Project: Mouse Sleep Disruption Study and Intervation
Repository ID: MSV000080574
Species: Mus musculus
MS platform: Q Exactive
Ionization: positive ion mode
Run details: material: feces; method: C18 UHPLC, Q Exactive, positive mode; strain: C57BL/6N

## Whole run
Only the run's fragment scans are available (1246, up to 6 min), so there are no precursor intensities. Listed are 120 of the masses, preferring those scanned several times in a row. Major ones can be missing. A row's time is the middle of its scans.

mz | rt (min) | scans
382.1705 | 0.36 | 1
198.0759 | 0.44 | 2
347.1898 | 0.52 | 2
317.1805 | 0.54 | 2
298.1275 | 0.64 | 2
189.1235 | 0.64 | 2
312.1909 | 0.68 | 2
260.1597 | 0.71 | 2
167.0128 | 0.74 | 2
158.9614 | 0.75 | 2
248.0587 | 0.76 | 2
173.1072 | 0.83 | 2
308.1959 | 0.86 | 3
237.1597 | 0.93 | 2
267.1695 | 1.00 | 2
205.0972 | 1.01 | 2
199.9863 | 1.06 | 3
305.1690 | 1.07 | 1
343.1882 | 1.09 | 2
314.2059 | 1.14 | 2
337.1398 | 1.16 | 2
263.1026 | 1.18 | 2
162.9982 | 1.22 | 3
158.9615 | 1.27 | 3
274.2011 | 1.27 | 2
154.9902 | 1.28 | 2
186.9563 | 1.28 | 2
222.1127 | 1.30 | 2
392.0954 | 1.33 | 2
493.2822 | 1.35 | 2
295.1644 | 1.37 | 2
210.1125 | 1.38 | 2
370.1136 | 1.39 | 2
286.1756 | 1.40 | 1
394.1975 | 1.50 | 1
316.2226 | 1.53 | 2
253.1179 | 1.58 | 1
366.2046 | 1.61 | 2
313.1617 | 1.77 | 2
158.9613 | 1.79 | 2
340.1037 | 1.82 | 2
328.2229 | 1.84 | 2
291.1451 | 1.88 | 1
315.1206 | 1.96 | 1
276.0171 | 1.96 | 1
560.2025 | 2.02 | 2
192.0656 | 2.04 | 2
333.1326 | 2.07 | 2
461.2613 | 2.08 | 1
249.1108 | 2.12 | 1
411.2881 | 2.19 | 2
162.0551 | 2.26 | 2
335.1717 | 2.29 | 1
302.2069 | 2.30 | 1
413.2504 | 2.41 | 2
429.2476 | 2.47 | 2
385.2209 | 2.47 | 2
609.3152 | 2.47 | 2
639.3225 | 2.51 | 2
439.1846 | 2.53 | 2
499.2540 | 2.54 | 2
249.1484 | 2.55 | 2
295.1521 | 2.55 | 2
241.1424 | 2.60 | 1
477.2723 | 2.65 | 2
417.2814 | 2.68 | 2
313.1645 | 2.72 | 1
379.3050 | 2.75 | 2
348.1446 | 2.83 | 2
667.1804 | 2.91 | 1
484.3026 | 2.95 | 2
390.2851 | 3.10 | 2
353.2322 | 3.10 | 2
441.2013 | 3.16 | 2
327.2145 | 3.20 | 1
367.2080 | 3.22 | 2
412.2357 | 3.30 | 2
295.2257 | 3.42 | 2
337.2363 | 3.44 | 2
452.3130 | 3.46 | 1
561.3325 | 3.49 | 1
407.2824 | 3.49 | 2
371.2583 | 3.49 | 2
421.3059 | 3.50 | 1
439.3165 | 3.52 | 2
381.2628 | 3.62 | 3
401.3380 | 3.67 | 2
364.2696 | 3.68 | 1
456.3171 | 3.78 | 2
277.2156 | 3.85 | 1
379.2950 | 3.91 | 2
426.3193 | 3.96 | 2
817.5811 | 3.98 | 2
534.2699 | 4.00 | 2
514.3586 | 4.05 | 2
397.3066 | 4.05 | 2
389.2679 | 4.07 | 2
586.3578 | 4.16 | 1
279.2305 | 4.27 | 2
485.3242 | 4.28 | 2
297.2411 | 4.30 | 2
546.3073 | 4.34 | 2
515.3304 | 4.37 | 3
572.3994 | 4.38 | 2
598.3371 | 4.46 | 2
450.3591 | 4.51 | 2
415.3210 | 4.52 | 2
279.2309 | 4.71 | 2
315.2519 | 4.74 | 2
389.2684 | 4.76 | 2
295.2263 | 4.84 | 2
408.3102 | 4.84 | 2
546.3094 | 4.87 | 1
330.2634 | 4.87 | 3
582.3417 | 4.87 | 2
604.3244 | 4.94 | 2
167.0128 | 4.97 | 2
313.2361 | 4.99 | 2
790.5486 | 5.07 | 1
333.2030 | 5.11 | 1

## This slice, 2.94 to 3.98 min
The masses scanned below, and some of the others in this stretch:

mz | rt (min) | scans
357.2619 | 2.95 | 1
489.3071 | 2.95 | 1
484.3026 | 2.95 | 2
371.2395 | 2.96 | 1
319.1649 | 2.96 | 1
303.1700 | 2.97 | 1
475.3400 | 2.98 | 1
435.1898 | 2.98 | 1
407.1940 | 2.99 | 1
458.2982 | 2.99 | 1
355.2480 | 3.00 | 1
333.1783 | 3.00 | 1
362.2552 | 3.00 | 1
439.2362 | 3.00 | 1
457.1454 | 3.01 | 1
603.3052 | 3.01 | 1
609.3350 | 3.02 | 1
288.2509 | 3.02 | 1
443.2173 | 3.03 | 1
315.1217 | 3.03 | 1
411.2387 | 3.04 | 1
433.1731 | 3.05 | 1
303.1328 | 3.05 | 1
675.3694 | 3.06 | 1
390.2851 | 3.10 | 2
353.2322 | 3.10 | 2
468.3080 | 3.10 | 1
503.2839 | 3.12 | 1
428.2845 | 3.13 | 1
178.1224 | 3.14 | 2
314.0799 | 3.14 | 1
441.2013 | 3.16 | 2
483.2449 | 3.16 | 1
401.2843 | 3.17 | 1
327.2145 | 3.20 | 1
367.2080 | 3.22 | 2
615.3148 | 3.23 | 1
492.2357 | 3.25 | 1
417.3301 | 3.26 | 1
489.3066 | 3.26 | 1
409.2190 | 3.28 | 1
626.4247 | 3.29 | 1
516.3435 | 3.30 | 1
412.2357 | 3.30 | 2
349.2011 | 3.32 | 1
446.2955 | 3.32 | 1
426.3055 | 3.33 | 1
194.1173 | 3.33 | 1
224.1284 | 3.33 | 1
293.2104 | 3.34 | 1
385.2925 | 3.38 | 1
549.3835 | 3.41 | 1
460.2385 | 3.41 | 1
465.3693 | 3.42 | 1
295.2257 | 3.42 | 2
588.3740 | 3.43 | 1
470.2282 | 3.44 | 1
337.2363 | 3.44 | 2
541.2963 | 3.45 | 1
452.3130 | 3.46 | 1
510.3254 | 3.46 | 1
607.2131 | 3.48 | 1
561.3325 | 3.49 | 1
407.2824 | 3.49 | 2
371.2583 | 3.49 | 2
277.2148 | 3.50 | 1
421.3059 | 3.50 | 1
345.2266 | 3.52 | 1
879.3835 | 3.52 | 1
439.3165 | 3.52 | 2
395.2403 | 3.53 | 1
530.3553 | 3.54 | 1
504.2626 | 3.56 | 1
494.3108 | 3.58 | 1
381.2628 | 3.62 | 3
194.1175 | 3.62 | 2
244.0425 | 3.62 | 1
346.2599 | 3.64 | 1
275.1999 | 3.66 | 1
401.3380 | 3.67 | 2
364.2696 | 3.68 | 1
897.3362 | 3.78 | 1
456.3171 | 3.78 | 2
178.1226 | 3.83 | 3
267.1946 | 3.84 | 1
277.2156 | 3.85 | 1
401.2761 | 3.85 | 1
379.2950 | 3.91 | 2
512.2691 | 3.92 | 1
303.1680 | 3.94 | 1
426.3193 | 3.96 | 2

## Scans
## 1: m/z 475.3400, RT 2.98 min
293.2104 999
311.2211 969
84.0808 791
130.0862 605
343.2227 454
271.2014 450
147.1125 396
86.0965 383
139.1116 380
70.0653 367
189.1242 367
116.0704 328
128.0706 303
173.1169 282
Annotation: Fragments with one fitting formula: 147.1125 C6H15N2O2+, 116.0704 C5H10NO2+, 86.0965 C5H12N+, 84.0808 C5H10N+, 70.0653 C4H8N+. Possible markers: 86.0965 (leucine or isoleucine immonium), 84.0808 (lysine or pipecolate immonium), 70.0653 (proline immonium).

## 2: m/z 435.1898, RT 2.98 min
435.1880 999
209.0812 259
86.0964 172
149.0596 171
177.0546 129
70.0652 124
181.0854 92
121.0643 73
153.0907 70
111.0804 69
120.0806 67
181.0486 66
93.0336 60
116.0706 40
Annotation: Likely formula C23H28N2O5 ([M+Na]+, ion C23H28N2NaO5+). Another ion of the same compound would help confirm this.
Peak assignments:
70.0652 C4H8N+
86.0964 C5H12N+
93.0336 C6H5O+
111.0804 C7H11O+
116.0706 C5H10NO2+
120.0806 C8H10N+
121.0643 C8H9O+
149.0596 C9H9O2+
153.0907 C9H13O2+
177.0546 C10H9O3+
181.0486 C9H9O4+
181.0854 C10H13O3+
209.0812 C11H13O4+
435.1880 C23H28N2NaO5+ (precursor)

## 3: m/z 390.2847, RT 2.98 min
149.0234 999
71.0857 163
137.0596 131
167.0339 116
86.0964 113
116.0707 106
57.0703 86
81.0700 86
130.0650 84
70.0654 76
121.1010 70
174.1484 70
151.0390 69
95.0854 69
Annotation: Tentative composition C20H40NO6+. A better scan would help confirm this.
Peak assignments:
57.0703 C4H9+
71.0857 C5H11+
81.0700 C6H9+
95.0854 C7H11+
121.1010 C9H13+
137.0596 C8H9O2+
149.0234 C8H5O3+
151.0390 C8H7O3+
167.0339 C8H7O4+
174.1484 C9H20NO2+

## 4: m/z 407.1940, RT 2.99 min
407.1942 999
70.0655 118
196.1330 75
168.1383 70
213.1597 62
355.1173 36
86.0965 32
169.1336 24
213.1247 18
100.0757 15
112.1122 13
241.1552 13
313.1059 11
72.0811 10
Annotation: Likely formula C22H28N2O4 ([M+Na]+, ion C22H28N2NaO4+). Another ion of the same compound would help confirm this.
Peak assignments:
70.0655 C4H8N+
72.0811 C4H10N+
86.0965 C5H12N+
100.0757 C5H10NO+
112.1122 C7H14N+
168.1383 C10H18NO+
169.1336 C9H17N2O+
196.1330 C11H18NO2+
213.1597 C11H21N2O2+ (loss of C11H7NaO2)
407.1942 C22H28N2NaO4+ (precursor)

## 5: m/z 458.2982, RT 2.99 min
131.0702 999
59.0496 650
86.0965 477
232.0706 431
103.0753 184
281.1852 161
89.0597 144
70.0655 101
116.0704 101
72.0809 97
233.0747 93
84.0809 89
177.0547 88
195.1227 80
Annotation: Tentative composition C20H44NO10+.
Peak assignments:
59.0496 C3H7O+
89.0597 C4H9O2+
103.0753 C5H11O2+
131.0702 C6H11O3+
177.0547 C10H9O3+
195.1227 C8H19O5+

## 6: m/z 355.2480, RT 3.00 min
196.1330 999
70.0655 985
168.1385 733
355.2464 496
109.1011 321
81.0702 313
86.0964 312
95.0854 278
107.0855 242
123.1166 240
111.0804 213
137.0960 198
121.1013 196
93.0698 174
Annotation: Formula candidates: C21H31N4O+ 0.65; C19H36N2O2P+ 0.09. Top candidate: [M+H]+ of C21H30N4O. If C21H31N4O+: peaks explained: 168.1385 C10H18NO+, 137.0960 C9H13O+, 123.1166 C9H15+, 121.1013 C9H13+, 111.0804 C7H11O+, 109.1011 C8H13+, 107.0855 C8H11+, 95.0854 C7H11+, 93.0698 C7H9+, 86.0964 C5H12N+, 81.0702 C6H9+, 70.0655 C4H8N+.

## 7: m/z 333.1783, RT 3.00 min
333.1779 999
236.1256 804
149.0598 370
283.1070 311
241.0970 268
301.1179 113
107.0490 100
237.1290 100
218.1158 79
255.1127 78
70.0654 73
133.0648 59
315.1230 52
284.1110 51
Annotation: Likely formula C16H26N2O4 ([M+Na]+, ion C16H26N2NaO4+).
Peak assignments:
70.0654 C4H8N+
107.0490 C7H7O+
133.0648 C9H9O+
149.0598 C9H9O2+ (loss of C7H17N2NaO2)
218.1158 C11H17NNaO2+ (loss of C5H9NO2)
236.1256 C11H19NNaO3+ (loss of C5H7NO)
333.1779 C16H26N2NaO4+ (precursor)

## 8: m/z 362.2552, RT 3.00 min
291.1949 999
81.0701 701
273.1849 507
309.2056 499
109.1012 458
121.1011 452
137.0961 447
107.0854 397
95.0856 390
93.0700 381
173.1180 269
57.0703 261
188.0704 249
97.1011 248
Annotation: Likely formula C18H32O6 ([M+NH4]+, ion C18H36NO6+).
Ranked candidates for C18H32O6 [M+NH4]+:
delta14-10-PhytoF, CCC(O)C=CC1OC(C(O)CCCCCCCC(=O)O)CC1O, p=0.13
delta14-9-PhytoF, CCC(O)C=CC(O)C1CC(O)C(CCCCCCCC(=O)O)O1, p=0.09
delta10-13-PhytoF, CCC1OC(C(O)C=CC(O)CCCCCCCC(=O)O)CC1O, p=0.04
FA 18:2+4O, CCC(O)C1CC(O)C(C=CC(O)CCCCCCCC(=O)O)O1, p=0.04
none of these, p=0.70
Peak assignments:
57.0703 C4H9+
81.0701 C6H9+
93.0700 C7H9+
95.0856 C7H11+
97.1011 C7H13+
107.0854 C8H11+
109.1012 C8H13+
121.1011 C9H13+
137.0961 C9H13O+
173.1180 C9H17O3+ (loss of C9H19NO3)
273.1849 C18H25O2+
291.1949 C18H27O3+
309.2056 C18H29O4+ (loss of 2 H2O + NH3)

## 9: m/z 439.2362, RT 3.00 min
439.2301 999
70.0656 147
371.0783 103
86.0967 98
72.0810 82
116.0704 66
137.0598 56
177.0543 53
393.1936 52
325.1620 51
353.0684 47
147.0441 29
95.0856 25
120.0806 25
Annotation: Precursor loses C2H6O to 393.1936. Fragments with one fitting formula: 120.0806 C8H10N+, 116.0704 C5H10NO2+, 95.0856 C7H11+, 86.0967 C5H12N+, 72.0810 C4H10N+, 70.0656 C4H8N+. Possible markers: 120.0806 (phenylalanine immonium), 86.0967 (leucine or isoleucine immonium), 70.0656 (proline immonium).

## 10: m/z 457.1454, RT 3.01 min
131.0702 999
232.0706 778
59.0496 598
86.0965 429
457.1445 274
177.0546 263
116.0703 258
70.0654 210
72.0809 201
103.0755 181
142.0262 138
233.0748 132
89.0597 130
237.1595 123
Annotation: Fragments with one fitting formula: 116.0703 C5H10NO2+, 89.0597 C4H9O2+, 86.0965 C5H12N+, 72.0809 C4H10N+, 70.0654 C4H8N+, 59.0496 C3H7O+. Possible markers: 86.0965 (leucine or isoleucine immonium), 70.0654 (proline immonium). Formula candidates: C19H25N2O11+ 0.19.

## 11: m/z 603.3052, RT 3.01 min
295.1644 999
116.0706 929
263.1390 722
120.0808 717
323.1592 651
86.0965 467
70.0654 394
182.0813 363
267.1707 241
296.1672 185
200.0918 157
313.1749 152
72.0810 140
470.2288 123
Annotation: Likely formula C30H42N4O9 ([M+H]+, ion C30H43N4O9+). Likely class: Carboxylic acids and derivatives.
Peak assignments:
70.0654 C4H8N+
72.0810 C4H10N+
86.0965 C5H12N+
116.0706 C5H10NO2+
120.0808 C8H10N+
182.0813 C9H12NO3+
200.0918 C9H14NO4+
263.1390 C14H19N2O3+
267.1707 C14H23N2O3+
295.1644 C15H23N2O4+
313.1749 C15H25N2O5+
323.1592 C16H23N2O5+
470.2288 C25H32N3O6+ (loss of C5H11NO3)

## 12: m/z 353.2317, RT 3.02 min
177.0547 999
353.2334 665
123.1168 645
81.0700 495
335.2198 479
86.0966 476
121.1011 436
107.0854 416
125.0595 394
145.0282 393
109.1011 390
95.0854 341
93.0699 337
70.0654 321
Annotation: Fragments with one fitting formula: 123.1168 C9H15+, 121.1011 C9H13+, 109.1011 C8H13+, 107.0854 C8H11+, 95.0854 C7H11+, 93.0699 C7H9+, 86.0966 C5H12N+, 81.0700 C6H9+, 70.0654 C4H8N+. Possible markers: 86.0966 (leucine or isoleucine immonium), 70.0654 (proline immonium).

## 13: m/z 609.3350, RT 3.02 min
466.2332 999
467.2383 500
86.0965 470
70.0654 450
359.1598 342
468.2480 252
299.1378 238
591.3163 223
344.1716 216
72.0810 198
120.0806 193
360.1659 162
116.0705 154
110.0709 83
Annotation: Fragments with one fitting formula: 120.0806 C8H10N+, 116.0705 C5H10NO2+, 86.0965 C5H12N+, 72.0810 C4H10N+, 70.0654 C4H8N+. Possible markers: 120.0806 (phenylalanine immonium), 86.0965 (leucine or isoleucine immonium), 70.0654 (proline immonium).

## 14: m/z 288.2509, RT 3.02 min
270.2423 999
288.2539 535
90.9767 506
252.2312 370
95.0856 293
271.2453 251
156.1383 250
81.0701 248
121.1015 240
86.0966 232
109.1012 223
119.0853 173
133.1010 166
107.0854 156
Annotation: Likely formula C16H33NO3 ([M+H]+, ion C16H34NO3+).
Peak assignments:
81.0701 C6H9+
86.0966 C5H12N+
95.0856 C7H11+
107.0854 C8H11+
109.1012 C8H13+
119.0853 C9H11+
121.1015 C9H13+
133.1010 C10H13+
156.1383 C9H18NO+ (loss of C7H16O2)
252.2312 C16H30NO+ (loss of 2 H2O)
270.2423 C16H32NO2+ (loss of H2O)
288.2539 C16H34NO3+ (precursor)

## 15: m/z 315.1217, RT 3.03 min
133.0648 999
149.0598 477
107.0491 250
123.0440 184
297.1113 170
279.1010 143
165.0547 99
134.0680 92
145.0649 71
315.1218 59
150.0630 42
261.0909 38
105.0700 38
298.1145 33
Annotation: Likely formula C18H18O5 ([M+H]+, ion C18H19O5+). Likely class: Furanoid lignans.
Ranked candidates for C18H18O5 [M+H]+:
5-Hydroxyenterolactone, O=C1OCC(Cc2cccc(O)c2)C1Cc1cc(O)cc(O)c1, p=0.26
4'-Hydroxyenterolactone, O=C1OCC(Cc2ccc(O)c(O)c2)C1Cc1cccc(O)c1, p=0.10
4-Hydroxyenterolactone, O=C1OCC(Cc2cccc(O)c2)C1Cc1ccc(O)c(O)c1, p=0.08
6'-Hydroxyenterolactone, O=C1OCC(Cc2cc(O)ccc2O)C1Cc1cccc(O)c1, p=0.04
6-Hydroxyenterolactone, O=C1OCC(Cc2cccc(O)c2)C1Cc1cc(O)ccc1O, p=0.04
none of these, p=0.48
Peak assignments:
107.0491 C7H7O+
123.0440 C7H7O2+ (loss of C11H12O3)
133.0648 C9H9O+ (loss of C9H10O4)
145.0649 C10H9O+ (loss of C8H10O4)
149.0598 C9H9O2+ (loss of C9H10O3)
165.0547 C9H9O3+ (loss of C9H10O2)
279.1010 C18H15O3+ (loss of 2 H2O)
297.1113 C18H17O4+ (loss of H2O)
315.1218 C18H19O5+ (precursor)

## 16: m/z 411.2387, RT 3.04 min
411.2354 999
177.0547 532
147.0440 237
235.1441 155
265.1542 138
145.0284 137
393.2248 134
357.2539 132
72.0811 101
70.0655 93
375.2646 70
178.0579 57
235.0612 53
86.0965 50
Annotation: Precursor loses HCl to 375.2646. Fragments with one fitting formula: 86.0965 C5H12N+, 72.0811 C4H10N+, 70.0655 C4H8N+. Possible markers: 70.0655 (proline immonium). Formula candidates: C23H31N4O3+ 0.32.

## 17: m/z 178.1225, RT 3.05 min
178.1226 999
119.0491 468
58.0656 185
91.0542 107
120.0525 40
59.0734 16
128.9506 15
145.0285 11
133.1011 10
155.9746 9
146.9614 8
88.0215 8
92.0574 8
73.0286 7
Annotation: Ion formula C11H16NO+; adduct and structure open. Likely class: Benzene and substituted derivatives.
Ranked candidates for C11H16NO [M]+:
(3-formylphenyl)methyl-trimethylazanium, C[N+](C)(C)Cc1cccc(C=O)c1, p=0.34
(2-formylphenyl)methyl-trimethylazanium, C[N+](C)(C)Cc1ccccc1C=O, p=0.27
trimethyl(phenacyl)azanium, C[N+](C)(C)CC(=O)c1ccccc1, p=0.16
(4-formylphenyl)methyl-trimethylazanium, C[N+](C)(C)Cc1ccc(C=O)cc1, p=0.04
none of these, p=0.19
Peak assignments:
58.0656 C3H8N+ (loss of C8H8O)
91.0542 C7H7+ (loss of C4H9NO)
119.0491 C8H7O+ (loss of C3H9N)
178.1226 C11H16NO+ (precursor)

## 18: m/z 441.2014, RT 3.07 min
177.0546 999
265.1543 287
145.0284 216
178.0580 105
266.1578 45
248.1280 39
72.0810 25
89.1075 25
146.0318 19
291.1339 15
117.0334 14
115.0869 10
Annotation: Putatively Diferuloyl putrescine (C24H28N2O6, [M+H]+): COc1cc(C=CC(=O)NCCCCNC(=O)C=Cc2ccc(O)c(OC)c2)ccc1O. Class: Phenols.
Peak assignments:
115.0869 C5H11N2O+
117.0334 C8H5O+
145.0284 C9H5O2+
177.0546 C10H9O3+ feruloyl acylium
248.1280 C14H18NO3+ (loss of C10H11NO3)
265.1543 C14H21N2O3+ (loss of C10H8O3)
291.1339 C15H19N2O4+ (loss of C9H10O2)

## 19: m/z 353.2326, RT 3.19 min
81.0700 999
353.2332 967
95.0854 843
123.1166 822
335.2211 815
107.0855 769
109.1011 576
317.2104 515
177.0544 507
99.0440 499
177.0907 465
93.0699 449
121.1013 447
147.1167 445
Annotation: Level 4: C20H33O5+.
Peak assignments:
81.0700 C6H9+
93.0699 C7H9+
95.0854 C7H11+
99.0440 C5H7O2+
107.0855 C8H11+
109.1011 C8H13+
121.1013 C9H13+
123.1166 C9H15+
147.1167 C11H15+
177.0544 C10H9O3+
177.0907 C11H13O2+ (loss of C9H20O3)
317.2104 C20H29O3+ (loss of 2 H2O)
335.2211 C20H31O4+ (loss of H2O)
353.2332 C20H33O5+ (precursor)

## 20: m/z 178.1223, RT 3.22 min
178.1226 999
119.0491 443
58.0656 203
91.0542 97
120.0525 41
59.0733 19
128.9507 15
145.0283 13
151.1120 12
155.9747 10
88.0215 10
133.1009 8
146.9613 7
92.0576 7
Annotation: Ion formula C11H16NO+; adduct and structure open. Likely class: Benzene and substituted derivatives.
Ranked candidates for C11H16NO [M]+:
(3-formylphenyl)methyl-trimethylazanium, C[N+](C)(C)Cc1cccc(C=O)c1, p=0.34
(2-formylphenyl)methyl-trimethylazanium, C[N+](C)(C)Cc1ccccc1C=O, p=0.27
trimethyl(phenacyl)azanium, C[N+](C)(C)CC(=O)c1ccccc1, p=0.16
(4-formylphenyl)methyl-trimethylazanium, C[N+](C)(C)Cc1ccc(C=O)cc1, p=0.04
none of these, p=0.19
Peak assignments:
58.0656 C3H8N+ (loss of C8H8O)
91.0542 C7H7+ (loss of C4H9NO)
119.0491 C8H7O+ (loss of C3H9N)
178.1226 C11H16NO+ (precursor)

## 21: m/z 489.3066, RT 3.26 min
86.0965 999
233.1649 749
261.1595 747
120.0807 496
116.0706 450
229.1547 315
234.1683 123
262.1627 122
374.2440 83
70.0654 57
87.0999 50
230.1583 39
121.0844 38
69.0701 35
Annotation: Likely formula C26H40N4O5 ([M+H]+, ion C26H41N4O5+). Likely class: Polypeptides.
Ranked candidates for C26H40N4O5 [M+H]+:
CCC(C)C(N)C(=O)NC(Cc1ccccc1)C(=O)NC(C(=O)N1CCCC1C(=O)O)C(C)CC (in silico), p=0.09
CCC(C)C(N)C(=O)NC(Cc1ccccc1)C(=O)NC(CC(C)C)C(=O)N1CCCC1C(=O)O (in silico), p=0.03
CCC(C)C(NC(=O)C(Cc1ccccc1)NC(=O)C(N)CC(C)C)C(=O)N1CCCC1C(=O)O (in silico), p=0.03
none of these, p=0.85
Peak assignments:
70.0654 C4H8N+
86.0965 C5H12N+
116.0706 C5H10NO2+
120.0807 C8H10N+
229.1547 C11H21N2O3+
233.1649 C14H21N2O+
261.1595 C15H21N2O2+
374.2440 C21H32N3O3+ (loss of C5H9NO2)

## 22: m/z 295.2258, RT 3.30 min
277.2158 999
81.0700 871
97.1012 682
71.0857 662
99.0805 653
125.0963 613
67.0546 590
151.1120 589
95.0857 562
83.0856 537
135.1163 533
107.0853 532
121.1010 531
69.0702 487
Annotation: Ion formula C18H31O3+; adduct and structure open.
Peak assignments:
67.0546 C5H7+
69.0702 C5H9+
71.0857 C5H11+
81.0700 C6H9+
83.0856 C6H11+
95.0857 C7H11+
97.1012 C7H13+ (loss of C11H18O3)
99.0805 C6H11O+ (loss of C12H20O2)
107.0853 C8H11+ (loss of C10H20O3)
121.1010 C9H13+ (loss of C9H18O3)
125.0963 C8H13O+ (loss of C10H18O2)
135.1163 C10H15+ (loss of C8H16O3)
151.1120 C10H15O+ (loss of C8H16O2)
277.2158 C18H29O2+ (loss of H2O)

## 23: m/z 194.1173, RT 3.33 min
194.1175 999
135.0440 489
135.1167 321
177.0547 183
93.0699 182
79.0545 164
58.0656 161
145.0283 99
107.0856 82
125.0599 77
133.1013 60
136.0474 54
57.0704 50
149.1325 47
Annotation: Ion formula C11H16NO2+; adduct and structure open.
Ranked candidates for C11H16NO2 [M]+:
(4-carboxyphenyl)methyl-trimethylazanium, C[N+](C)(C)Cc1ccc(C(=O)O)cc1, p=0.15
none of these, p=0.85
Peak assignments:
57.0704 C4H9+ (loss of C7H7NO2)
58.0656 C3H8N+ (loss of C8H8O2)
79.0545 C6H7+ (loss of C5H9NO2)
93.0699 C7H9+ (loss of C4H7NO2)
107.0856 C8H11+ (loss of C3H5NO2)
125.0599 C7H9O2+ (loss of C4H7N)
133.1013 C10H13+ (loss of CH3NO2)
135.0440 C8H7O2+ (loss of C3H9N)
135.1167 C10H15+ (loss of CHNO2)
194.1175 C11H16NO2+ (precursor)

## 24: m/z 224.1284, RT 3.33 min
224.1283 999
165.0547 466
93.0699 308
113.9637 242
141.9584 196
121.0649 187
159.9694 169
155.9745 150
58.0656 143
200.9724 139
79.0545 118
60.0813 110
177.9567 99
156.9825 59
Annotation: Ion formula C12H18NO3+; adduct and structure open.
Peak assignments:
58.0656 C3H8N+ (loss of C9H10O3)
60.0813 C3H10N+ (loss of C9H8O3)
79.0545 C6H7+ (loss of C6H11NO3)
93.0699 C7H9+ (loss of C5H9NO3)
121.0649 C8H9O+ (loss of C4H9NO2)
165.0547 C9H9O3+ (loss of C3H9N)
224.1283 C12H18NO3+ (precursor)

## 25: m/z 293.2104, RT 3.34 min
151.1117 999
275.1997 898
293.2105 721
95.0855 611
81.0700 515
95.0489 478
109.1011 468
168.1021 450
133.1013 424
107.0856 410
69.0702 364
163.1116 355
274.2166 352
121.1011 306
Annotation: Ion formula C18H29O3+; adduct and structure open.
Peak assignments:
69.0702 C5H9+
81.0700 C6H9+
95.0489 C6H7O+ (loss of C12H22O2)
95.0855 C7H11+ (loss of C11H18O3)
107.0856 C8H11+ (loss of C10H18O3)
109.1011 C8H13+ (loss of C10H16O3)
121.1011 C9H13+ (loss of C9H16O3)
133.1013 C10H13+ (loss of C8H16O3)
151.1117 C10H15O+ (loss of C8H14O2)
163.1116 C11H15O+ (loss of C7H14O2)
275.1997 C18H27O2+ (loss of H2O)
293.2105 C18H29O3+ (precursor)

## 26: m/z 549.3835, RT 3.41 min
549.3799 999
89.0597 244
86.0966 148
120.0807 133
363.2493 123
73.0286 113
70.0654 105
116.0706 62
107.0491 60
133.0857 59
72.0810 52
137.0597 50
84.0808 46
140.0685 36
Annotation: Fragments with one fitting formula: 120.0807 C8H10N+, 116.0706 C5H10NO2+, 89.0597 C4H9O2+, 86.0966 C5H12N+, 84.0808 C5H10N+, 73.0286 C3H5O2+, 72.0810 C4H10N+, 70.0654 C4H8N+. Possible markers: 120.0807 (phenylalanine immonium), 89.0597 (polyethylene glycol unit), 86.0966 (leucine or isoleucine immonium).

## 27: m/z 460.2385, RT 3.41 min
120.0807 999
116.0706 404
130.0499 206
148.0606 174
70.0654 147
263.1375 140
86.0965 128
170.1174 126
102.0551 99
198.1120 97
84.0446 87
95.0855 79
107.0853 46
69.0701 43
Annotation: Tentative composition C19H34N5O8+. The call may need more than this one scan.
Peak assignments:
69.0701 C5H9+
70.0654 C4H8N+
84.0446 C4H6NO+
86.0965 C5H12N+
95.0855 C7H11+
102.0551 C4H8NO2+
107.0853 C8H11+
116.0706 C5H10NO2+
120.0807 C8H10N+
130.0499 C5H8NO3+
170.1174 C9H16NO2+
198.1120 C10H16NO3+

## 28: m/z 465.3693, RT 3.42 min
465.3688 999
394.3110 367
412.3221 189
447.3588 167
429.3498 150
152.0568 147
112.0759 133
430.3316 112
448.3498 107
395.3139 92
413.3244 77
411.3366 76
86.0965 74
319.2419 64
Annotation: Likely 1,3-diaminopropane-CA, CC(CCC(=O)NCCCN)C1CCC2C3C(O)CC4CC(O)CCC4(C)C3CC(O)C12C or a close isomer (C27H48N2O4, [M+H]+). Likely class: Steroids and steroid derivatives.
Ranked candidates for C27H48N2O4 [M+H]+:
1,3-diaminopropane-CA, CC(CCC(=O)NCCCN)C1CCC2C3C(O)CC4CC(O)CCC4(C)C3CC(O)C12C, p=0.35
CC(CCC(=O)NCCCN)C1CCC2C3C(O)C(O)C4CC(O)CCC4(C)C3CCC12C (in silico), p=0.03
none of these, p=0.62
Peak assignments:
86.0965 C5H12N+
112.0759 C6H10NO+
319.2419 C24H31+
394.3110 C27H40NO+
411.3366 C27H43N2O+ (loss of 3 H2O)
412.3221 C27H42NO2+ (loss of 2 H2O + NH3)
429.3498 C27H45N2O2+ (loss of 2 H2O)
430.3316 C27H44NO3+ (loss of H2O + NH3)
447.3588 C27H47N2O3+ (loss of H2O)
465.3688 C27H49N2O4+ (precursor)

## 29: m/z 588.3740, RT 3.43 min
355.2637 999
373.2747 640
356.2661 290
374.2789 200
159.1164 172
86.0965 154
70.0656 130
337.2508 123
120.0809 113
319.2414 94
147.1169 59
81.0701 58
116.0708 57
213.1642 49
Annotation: Ion formula C30H54NO10+; adduct and structure open. A better scan would help confirm this. Much of the strong signal is not assigned to this ion.

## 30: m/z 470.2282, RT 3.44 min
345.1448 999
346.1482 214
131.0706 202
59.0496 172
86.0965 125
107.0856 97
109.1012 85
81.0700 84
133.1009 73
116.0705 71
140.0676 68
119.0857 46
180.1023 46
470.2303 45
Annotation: Fragments with one fitting formula: 133.1009 C10H13+, 116.0705 C5H10NO2+, 109.1012 C8H13+, 107.0856 C8H11+, 86.0965 C5H12N+, 81.0700 C6H9+, 59.0496 C3H7O+. Formula candidates: C25H32N3O6+ 0.30.

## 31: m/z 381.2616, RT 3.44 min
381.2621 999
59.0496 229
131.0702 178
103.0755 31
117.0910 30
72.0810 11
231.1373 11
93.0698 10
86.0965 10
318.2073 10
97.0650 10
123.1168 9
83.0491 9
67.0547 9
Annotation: Tentative composition C22H37O5+. A better scan would help confirm this.
Peak assignments:
59.0496 C3H7O+
93.0698 C7H9+
97.0650 C6H9O+
103.0755 C5H11O2+
117.0910 C6H13O2+
131.0702 C6H11O3+
381.2621 C22H37O5+ (precursor)

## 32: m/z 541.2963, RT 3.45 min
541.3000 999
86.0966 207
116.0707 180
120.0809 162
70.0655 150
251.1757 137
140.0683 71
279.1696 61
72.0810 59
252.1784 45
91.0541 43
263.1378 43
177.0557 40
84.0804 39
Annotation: Fragments with one fitting formula: 120.0809 C8H10N+, 116.0707 C5H10NO2+, 91.0541 C7H7+, 86.0966 C5H12N+, 84.0804 C5H10N+, 72.0810 C4H10N+, 70.0655 C4H8N+. Possible markers: 120.0809 (phenylalanine immonium), 91.0541 (benzyl or tropylium), 86.0966 (leucine or isoleucine immonium).

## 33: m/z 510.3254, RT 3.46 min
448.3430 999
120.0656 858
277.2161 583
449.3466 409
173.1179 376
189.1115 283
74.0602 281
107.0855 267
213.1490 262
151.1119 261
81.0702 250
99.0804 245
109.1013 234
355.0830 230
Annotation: Ion formula C24H48NO10+; adduct and structure open. A better scan would help confirm this.
Peak assignments:
81.0702 C6H9+
99.0804 C6H11O+
107.0855 C8H11+
109.1013 C8H13+
151.1119 C10H15O+
173.1179 C9H17O3+
189.1115 C9H17O4+
213.1490 C12H21O3+
277.2161 C18H29O2+

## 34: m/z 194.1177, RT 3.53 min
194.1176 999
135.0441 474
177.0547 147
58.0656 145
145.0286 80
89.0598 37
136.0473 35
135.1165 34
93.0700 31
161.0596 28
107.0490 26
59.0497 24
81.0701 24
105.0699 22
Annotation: Ion formula C11H16NO2+; adduct and structure open.
Ranked candidates for C11H16NO2 [M]+:
(4-carboxyphenyl)methyl-trimethylazanium, C[N+](C)(C)Cc1ccc(C(=O)O)cc1, p=0.15
none of these, p=0.85
Peak assignments:
58.0656 C3H8N+ (loss of C8H8O2)
59.0497 C3H7O+ (loss of C8H9NO)
81.0701 C6H9+ (loss of C5H7NO2)
93.0700 C7H9+ (loss of C4H7NO2)
105.0699 C8H9+ (loss of C3H7NO2)
107.0490 C7H7O+ (loss of C4H9NO)
135.0441 C8H7O2+ (loss of C3H9N)
135.1165 C10H15+ (loss of CHNO2)
194.1176 C11H16NO2+ (precursor)

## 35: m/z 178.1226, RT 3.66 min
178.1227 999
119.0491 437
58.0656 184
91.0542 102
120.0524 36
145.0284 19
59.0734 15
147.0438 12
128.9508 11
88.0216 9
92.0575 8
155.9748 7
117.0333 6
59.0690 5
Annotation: Ion formula C11H16NO+; adduct and structure open. Likely class: Benzene and substituted derivatives.
Ranked candidates for C11H16NO [M]+:
(3-formylphenyl)methyl-trimethylazanium, C[N+](C)(C)Cc1cccc(C=O)c1, p=0.34
(2-formylphenyl)methyl-trimethylazanium, C[N+](C)(C)Cc1ccccc1C=O, p=0.27
trimethyl(phenacyl)azanium, C[N+](C)(C)CC(=O)c1ccccc1, p=0.16
(4-formylphenyl)methyl-trimethylazanium, C[N+](C)(C)Cc1ccc(C=O)cc1, p=0.04
none of these, p=0.19
Peak assignments:
58.0656 C3H8N+ (loss of C8H8O)
91.0542 C7H7+ (loss of C4H9NO)
119.0491 C8H7O+ (loss of C3H9N)
178.1227 C11H16NO+ (precursor)

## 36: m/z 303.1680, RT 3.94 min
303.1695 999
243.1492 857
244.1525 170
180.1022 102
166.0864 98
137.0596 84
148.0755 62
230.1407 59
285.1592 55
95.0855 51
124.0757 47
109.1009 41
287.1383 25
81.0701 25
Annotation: Tentatively CCC1=C(C)C(=O)NC1=Cc1[nH]c(C)c(CCC(=O)O)c1C or a related isomer (C17H22N2O3, [M+H]+). Likely class: Tetrapyrroles and derivatives.
Ranked candidates for C17H22N2O3 [M+H]+:
CCC1=C(C)C(=O)NC1=Cc1[nH]c(C)c(CCC(=O)O)c1C, p=0.29
CCC1=C(CC)C(=Cc2[nH]cc(CCC(=O)O)c2C)NC1=O, p=0.05
CCC1=C(C)C(=O)NC1=Cc1cc(C)c(CCCC(=O)O)[nH]1, p=0.04
none of these, p=0.62
Peak assignments:
95.0855 C7H11+
109.1009 C8H13+ (loss of C9H10N2O3)
124.0757 C7H10NO+ (loss of C10H13NO2)
137.0596 C8H9O2+ (loss of C9H14N2O)
148.0755 C9H10NO+ (loss of C8H13NO2)
166.0864 C9H12NO2+ (loss of C8H11NO)
180.1022 C10H14NO2+ (loss of C7H9NO)
243.1492 C15H19N2O+ (loss of C2H4O2)
285.1592 C17H21N2O2+ (loss of H2O)
303.1695 C17H23N2O3+ (precursor)

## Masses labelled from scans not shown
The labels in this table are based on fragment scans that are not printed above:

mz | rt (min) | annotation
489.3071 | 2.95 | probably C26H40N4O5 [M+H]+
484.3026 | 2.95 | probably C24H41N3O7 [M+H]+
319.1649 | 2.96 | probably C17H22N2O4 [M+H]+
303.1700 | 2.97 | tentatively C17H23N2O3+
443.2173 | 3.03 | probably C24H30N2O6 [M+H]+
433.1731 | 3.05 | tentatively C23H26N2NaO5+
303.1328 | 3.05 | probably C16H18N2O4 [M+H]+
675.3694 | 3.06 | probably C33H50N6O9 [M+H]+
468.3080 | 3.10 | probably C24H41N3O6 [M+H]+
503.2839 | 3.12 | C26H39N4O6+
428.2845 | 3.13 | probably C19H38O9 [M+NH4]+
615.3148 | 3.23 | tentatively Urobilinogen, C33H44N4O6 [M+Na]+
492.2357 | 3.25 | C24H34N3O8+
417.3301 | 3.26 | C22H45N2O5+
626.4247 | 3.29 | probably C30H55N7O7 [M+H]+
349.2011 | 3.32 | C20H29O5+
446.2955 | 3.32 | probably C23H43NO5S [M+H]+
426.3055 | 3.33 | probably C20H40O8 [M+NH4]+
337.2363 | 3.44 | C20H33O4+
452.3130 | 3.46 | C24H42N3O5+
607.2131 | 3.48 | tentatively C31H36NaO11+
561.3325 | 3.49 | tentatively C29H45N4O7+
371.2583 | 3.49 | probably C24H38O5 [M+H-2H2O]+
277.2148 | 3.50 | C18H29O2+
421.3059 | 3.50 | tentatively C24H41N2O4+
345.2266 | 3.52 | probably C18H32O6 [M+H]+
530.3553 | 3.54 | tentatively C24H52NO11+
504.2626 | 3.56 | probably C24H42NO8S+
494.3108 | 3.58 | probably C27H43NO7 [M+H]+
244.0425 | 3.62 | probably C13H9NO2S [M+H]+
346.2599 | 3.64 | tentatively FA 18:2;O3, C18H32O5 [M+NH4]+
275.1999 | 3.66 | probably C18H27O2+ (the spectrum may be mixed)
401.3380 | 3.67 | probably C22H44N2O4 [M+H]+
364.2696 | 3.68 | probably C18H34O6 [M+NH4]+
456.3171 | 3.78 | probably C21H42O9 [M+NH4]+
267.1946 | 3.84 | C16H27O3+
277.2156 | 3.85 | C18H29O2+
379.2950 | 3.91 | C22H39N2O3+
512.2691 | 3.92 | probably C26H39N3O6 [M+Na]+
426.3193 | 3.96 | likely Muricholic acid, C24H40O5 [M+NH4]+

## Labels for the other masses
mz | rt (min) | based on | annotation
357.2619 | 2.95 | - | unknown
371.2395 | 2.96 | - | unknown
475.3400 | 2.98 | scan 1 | unknown
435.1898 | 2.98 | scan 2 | probably C23H28N2O5 [M+Na]+
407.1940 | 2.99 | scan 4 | probably C22H28N2O4 [M+Na]+
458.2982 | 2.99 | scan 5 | tentatively C20H44NO10+
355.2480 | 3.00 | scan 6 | unknown
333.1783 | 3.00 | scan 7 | probably C16H26N2O4 [M+Na]+
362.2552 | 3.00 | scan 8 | probably C18H32O6 [M+NH4]+
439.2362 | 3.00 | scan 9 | unknown
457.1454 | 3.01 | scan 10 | unknown
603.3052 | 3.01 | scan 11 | probably C30H42N4O9 [M+H]+
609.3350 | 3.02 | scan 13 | unknown
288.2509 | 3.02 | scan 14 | probably C16H33NO3 [M+H]+
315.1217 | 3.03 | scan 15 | probably C18H18O5 [M+H]+
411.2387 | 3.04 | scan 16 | unknown
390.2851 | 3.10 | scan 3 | tentatively C20H40NO6+
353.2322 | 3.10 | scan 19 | C20H33O5+
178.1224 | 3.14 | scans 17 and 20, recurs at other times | C11H16NO+ (perhaps background, or a peak's tail)
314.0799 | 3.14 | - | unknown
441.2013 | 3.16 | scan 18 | putatively Diferuloyl putrescine, C24H28N2O6 [M+H]+
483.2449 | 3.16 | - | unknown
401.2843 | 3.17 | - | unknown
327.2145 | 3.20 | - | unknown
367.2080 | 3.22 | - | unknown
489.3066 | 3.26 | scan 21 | probably C26H40N4O5 [M+H]+
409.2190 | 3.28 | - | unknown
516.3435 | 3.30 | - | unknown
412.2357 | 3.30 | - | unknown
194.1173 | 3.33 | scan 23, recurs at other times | C11H16NO2+ (perhaps background, or a peak's tail)
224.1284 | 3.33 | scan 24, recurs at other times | C12H18NO3+ (perhaps background, or a peak's tail)
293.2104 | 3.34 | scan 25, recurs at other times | C18H29O3+ (perhaps background, or a peak's tail)
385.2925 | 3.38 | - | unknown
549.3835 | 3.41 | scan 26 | unknown
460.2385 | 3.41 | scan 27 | tentatively C19H34N5O8+
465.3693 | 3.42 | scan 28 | likely 1,3-diaminopropane-CA or an isomer, C27H48N2O4 [M+H]+
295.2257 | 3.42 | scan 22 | C18H31O3+
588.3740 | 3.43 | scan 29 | probably C30H54NO10+ (the spectrum may be mixed)
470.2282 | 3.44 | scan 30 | unknown
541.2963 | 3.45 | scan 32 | unknown
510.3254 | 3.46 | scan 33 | probably C24H48NO10+
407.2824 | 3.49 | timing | probably [M+H]+ of the molecule that gives 371.2583 (C24H38O5)
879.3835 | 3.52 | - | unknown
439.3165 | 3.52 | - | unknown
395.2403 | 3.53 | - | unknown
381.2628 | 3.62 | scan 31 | tentatively C22H37O5+
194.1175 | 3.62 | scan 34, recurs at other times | C11H16NO2+ (perhaps background, or a peak's tail)
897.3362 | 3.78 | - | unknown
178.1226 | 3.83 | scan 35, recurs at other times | C11H16NO+ (perhaps background, or a peak's tail)
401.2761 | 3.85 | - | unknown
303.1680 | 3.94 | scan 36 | tentatively CCC1=C(C)C(=O)NC1=Cc1[nH]c(C)c(CCC(=O)O)c1C or an isomer, C17H22N2O3 [M+H]+

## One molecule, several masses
- At 3.49 min, 2 masses probably come from one molecule, C24H38O5: 371.2583 [M+H-2H2O]+ and 407.2824 [M+H]+.